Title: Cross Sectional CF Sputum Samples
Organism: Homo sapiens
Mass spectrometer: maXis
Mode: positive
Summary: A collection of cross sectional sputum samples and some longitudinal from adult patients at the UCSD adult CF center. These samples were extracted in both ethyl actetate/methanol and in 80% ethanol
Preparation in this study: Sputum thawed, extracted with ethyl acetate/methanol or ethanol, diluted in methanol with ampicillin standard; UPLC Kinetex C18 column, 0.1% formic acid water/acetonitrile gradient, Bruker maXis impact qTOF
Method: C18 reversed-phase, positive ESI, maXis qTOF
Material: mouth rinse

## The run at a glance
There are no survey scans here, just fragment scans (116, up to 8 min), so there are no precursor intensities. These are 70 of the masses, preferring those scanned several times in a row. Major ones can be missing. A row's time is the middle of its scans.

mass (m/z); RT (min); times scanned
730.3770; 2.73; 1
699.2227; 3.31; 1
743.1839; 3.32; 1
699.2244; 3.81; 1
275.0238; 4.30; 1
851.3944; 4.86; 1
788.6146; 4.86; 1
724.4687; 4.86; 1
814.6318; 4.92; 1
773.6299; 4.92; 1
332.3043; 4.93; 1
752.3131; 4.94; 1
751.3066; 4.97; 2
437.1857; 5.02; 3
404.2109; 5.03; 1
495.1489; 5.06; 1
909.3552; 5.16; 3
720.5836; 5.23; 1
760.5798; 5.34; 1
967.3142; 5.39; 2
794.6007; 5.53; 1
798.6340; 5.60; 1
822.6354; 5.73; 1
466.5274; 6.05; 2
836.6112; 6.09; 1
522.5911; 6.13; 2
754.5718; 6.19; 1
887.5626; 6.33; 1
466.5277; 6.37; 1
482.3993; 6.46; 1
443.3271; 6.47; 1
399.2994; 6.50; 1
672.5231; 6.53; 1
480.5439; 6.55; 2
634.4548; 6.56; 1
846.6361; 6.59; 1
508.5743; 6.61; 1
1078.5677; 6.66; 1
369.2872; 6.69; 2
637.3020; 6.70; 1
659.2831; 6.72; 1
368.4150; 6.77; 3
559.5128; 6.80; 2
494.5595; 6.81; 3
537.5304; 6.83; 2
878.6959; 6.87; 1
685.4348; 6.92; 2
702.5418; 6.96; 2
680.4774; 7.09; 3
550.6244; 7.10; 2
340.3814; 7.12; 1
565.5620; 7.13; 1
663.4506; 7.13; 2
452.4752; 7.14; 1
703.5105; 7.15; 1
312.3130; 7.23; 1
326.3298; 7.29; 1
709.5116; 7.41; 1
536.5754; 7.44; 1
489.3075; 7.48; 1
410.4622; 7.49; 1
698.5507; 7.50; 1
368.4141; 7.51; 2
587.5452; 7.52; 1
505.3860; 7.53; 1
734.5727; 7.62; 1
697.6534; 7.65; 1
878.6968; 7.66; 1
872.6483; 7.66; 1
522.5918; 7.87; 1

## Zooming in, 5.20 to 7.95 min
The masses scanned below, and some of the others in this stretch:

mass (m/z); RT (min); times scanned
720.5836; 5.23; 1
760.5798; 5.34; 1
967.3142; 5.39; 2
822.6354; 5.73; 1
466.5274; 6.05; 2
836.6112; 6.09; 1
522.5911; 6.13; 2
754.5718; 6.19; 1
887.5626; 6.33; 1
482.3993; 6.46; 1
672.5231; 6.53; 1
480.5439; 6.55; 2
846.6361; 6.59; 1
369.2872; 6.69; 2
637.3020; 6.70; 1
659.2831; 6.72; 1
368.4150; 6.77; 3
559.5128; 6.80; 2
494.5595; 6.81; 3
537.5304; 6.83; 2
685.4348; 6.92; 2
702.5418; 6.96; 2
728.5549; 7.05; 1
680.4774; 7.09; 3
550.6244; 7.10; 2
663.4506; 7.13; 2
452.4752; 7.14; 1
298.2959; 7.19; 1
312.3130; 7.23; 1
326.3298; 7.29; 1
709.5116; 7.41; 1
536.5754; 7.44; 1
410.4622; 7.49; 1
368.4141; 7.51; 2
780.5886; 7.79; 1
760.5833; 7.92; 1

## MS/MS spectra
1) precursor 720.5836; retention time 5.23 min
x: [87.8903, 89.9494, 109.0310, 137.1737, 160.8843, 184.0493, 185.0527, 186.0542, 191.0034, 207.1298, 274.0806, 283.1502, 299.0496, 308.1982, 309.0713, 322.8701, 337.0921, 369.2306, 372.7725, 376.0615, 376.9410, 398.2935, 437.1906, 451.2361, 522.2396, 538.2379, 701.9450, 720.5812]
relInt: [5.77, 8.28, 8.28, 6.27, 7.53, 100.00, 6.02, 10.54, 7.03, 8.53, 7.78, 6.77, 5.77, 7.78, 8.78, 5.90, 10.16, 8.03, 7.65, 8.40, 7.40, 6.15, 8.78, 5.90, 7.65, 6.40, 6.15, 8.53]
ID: Ion formula probably C40H83NO7P+. A better scan would help confirm this. Estimated probability 0.72.
Peaks:
308.1982: C14H31NO4P+

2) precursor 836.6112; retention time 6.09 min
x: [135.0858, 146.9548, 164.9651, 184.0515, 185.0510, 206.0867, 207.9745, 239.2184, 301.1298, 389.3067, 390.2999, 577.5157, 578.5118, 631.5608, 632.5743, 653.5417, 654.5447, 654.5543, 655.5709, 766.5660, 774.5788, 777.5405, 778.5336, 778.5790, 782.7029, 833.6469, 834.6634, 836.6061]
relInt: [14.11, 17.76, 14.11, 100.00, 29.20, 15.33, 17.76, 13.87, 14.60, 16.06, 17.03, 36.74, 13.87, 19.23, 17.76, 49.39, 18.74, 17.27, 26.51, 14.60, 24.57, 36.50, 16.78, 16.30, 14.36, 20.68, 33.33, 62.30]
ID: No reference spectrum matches. No formula scored well. Precursor loses C3H9N to 777.5405.

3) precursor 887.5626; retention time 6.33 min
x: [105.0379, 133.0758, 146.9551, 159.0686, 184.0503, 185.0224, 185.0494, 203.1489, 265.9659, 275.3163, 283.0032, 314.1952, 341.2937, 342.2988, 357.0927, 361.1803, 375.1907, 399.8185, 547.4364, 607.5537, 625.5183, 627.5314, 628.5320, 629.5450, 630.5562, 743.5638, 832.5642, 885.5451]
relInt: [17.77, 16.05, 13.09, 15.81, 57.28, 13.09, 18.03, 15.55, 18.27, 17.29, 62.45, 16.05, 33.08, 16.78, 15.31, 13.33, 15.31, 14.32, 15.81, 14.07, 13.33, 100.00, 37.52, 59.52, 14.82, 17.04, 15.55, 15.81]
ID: Tentatively the lipid PI 38:4 (C47H83O13P, [M+H]+). Estimated probability 0.65.
Peaks:
361.1803: C24H25O3+
375.1907: C18H32O6P+
547.4364: C34H59O5+
627.5314: C41H71O4+
630.5562: C41H74O4+•
743.5638: C42H79O10+

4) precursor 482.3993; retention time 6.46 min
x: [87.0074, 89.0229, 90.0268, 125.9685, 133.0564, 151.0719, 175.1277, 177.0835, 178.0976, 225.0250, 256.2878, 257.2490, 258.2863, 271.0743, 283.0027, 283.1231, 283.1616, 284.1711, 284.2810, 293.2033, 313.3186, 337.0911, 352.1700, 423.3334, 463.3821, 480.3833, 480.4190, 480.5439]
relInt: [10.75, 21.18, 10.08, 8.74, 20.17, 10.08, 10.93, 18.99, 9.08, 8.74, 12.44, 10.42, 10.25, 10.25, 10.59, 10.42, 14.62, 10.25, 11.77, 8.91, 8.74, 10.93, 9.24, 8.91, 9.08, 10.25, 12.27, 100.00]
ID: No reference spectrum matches. No formula scored well. Small ions: 89.0229 C3H5O3+, 87.0074 C3H3O3+.

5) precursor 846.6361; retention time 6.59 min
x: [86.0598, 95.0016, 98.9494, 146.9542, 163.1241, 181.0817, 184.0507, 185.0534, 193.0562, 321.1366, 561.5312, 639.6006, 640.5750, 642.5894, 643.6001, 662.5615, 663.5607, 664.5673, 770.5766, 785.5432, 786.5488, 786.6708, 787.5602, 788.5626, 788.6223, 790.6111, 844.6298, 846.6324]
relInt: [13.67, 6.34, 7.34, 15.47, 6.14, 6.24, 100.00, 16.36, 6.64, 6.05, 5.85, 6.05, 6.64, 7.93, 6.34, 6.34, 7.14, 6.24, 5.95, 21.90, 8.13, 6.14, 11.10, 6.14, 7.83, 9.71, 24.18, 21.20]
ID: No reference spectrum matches. No formula scored well. Precursor loses C3H9N to 787.5602. Small ions: 86.0598 C4H8NO+.

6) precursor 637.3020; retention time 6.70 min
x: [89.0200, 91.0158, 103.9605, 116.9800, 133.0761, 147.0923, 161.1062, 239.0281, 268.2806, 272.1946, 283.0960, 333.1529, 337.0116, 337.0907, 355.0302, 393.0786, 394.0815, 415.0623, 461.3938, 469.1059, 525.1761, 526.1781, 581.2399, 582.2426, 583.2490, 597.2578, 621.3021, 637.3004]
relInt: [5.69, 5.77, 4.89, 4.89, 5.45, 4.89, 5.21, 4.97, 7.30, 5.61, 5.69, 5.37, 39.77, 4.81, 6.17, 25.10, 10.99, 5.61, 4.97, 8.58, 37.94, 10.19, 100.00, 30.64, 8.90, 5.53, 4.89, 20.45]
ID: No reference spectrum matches. No formula scored well. Precursor loses C4H8 to 581.2399. Small ions: 133.0761 C8H9N2+.

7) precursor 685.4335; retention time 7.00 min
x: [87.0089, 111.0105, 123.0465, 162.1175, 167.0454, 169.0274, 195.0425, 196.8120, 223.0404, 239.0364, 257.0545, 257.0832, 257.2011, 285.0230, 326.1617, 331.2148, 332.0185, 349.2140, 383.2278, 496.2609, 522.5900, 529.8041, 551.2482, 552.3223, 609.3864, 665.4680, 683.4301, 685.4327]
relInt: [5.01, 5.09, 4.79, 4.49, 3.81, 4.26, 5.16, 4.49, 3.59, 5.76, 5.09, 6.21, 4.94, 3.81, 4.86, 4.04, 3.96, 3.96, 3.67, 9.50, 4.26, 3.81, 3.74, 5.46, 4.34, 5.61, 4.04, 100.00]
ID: Ion formula probably C42H63NaO4P+. This ion alone may not settle the call.

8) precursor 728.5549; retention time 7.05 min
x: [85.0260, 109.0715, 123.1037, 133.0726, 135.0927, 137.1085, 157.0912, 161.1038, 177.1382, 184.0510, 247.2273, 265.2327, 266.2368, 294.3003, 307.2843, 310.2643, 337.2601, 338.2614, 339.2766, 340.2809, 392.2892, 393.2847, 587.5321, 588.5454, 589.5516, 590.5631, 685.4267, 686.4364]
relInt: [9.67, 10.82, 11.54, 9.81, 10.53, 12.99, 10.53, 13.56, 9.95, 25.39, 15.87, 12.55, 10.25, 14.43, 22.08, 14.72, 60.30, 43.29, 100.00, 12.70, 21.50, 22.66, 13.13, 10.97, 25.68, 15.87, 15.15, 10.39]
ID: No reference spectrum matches. No formula scored well.

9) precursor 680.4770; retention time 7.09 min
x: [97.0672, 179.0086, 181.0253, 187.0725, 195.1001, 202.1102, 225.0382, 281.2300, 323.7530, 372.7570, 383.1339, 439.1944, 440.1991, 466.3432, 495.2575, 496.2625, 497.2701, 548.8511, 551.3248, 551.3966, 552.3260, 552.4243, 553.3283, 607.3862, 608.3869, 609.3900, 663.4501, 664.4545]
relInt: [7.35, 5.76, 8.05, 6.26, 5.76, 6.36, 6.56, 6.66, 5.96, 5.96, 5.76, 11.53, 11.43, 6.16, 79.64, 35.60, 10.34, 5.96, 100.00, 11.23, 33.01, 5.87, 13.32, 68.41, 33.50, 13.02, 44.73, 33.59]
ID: Ion formula probably C42H67NO4P+.

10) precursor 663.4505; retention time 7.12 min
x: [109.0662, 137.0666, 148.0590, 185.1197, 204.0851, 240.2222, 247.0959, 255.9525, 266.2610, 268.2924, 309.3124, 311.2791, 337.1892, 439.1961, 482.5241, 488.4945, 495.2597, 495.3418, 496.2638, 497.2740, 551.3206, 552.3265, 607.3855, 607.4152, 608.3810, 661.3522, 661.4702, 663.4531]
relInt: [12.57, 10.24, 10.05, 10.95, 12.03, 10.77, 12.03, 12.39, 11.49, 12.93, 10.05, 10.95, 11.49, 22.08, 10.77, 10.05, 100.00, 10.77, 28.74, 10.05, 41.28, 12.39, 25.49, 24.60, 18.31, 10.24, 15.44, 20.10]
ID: Ion formula probably C42H64O4P+. Some main peaks are unassigned, so the spectrum may be mixed.

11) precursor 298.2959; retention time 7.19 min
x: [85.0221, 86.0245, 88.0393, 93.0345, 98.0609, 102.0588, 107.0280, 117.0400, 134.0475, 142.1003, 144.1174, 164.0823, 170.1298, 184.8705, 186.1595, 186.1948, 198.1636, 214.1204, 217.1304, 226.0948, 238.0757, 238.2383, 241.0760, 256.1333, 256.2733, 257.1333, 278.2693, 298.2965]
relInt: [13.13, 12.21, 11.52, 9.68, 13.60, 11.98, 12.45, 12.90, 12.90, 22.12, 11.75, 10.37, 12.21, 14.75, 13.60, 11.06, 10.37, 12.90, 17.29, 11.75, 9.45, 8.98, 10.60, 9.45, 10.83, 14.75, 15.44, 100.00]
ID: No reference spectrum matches. No formula scored well. Small ions: 98.0609 C5H8NO+, 93.0345 C6H5O+, 88.0393 C3H6NO2+, 86.0245 C3H4NO2+.

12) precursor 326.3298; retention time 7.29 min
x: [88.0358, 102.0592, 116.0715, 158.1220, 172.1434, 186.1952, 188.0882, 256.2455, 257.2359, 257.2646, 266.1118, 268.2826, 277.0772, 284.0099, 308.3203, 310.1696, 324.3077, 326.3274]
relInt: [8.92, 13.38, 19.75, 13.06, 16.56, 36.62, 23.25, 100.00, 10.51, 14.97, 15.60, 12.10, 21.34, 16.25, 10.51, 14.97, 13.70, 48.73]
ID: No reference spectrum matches. No formula scored well. Precursor loses H2O to 308.3203. Small ions: 116.0715 C5H10NO2+.

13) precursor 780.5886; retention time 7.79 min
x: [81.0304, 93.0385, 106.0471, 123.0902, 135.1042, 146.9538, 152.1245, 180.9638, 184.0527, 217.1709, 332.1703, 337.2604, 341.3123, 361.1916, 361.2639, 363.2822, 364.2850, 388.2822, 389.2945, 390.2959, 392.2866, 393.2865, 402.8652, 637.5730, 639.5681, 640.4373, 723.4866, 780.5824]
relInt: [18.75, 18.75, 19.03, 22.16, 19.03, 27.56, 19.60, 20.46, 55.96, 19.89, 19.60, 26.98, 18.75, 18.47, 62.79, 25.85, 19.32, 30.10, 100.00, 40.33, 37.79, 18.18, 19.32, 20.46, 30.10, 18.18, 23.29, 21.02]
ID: Tentatively the lipid PE O-40:5 (C45H82NO7P, [M+H]+).

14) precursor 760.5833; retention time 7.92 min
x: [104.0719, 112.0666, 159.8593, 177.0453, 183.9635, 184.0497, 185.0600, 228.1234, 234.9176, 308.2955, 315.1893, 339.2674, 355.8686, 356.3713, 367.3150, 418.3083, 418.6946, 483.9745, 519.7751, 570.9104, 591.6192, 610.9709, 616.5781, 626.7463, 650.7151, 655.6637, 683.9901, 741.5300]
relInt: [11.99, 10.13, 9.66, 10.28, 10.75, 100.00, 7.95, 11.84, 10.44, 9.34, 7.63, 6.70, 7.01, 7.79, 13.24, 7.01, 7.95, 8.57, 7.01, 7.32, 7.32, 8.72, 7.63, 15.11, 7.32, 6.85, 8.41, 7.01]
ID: Ion formula probably C42H83NO8P+. Estimated probability 0.83. Likely class: Glycerophospholipids.
Peaks:
183.9635: C2H3NO7P+
185.0600: C12H9O2+
228.1234: C11H18NO4+
308.2955: C20H38NO+
616.5781: C37H79NO3P+

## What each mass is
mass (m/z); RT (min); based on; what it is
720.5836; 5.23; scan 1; tentatively C40H83NO7P+
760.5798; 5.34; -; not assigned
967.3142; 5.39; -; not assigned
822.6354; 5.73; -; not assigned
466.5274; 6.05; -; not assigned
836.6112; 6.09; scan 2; not assigned
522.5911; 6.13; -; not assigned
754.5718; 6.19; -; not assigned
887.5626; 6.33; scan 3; tentatively PI 38:4, C47H83O13P [M+H]+
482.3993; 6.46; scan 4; not assigned
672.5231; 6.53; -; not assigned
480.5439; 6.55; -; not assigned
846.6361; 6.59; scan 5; not assigned
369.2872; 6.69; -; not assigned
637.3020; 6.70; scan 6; not assigned
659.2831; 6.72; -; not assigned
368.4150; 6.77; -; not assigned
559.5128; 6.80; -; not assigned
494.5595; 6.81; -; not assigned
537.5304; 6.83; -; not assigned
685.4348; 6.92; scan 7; tentatively C42H63NaO4P+
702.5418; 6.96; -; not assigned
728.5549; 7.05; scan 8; not assigned
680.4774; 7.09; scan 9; tentatively C42H67NO4P+
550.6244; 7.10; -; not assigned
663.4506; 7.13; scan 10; tentatively C42H64O4P+ (the spectrum may be mixed)
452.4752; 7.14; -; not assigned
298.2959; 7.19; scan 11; not assigned
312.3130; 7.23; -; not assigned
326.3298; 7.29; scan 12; not assigned
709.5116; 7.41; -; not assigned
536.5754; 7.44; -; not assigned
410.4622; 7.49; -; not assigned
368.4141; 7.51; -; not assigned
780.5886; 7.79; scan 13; tentatively PE O-40:5, C45H82NO7P [M+H]+
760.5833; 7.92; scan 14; tentatively C42H83NO8P+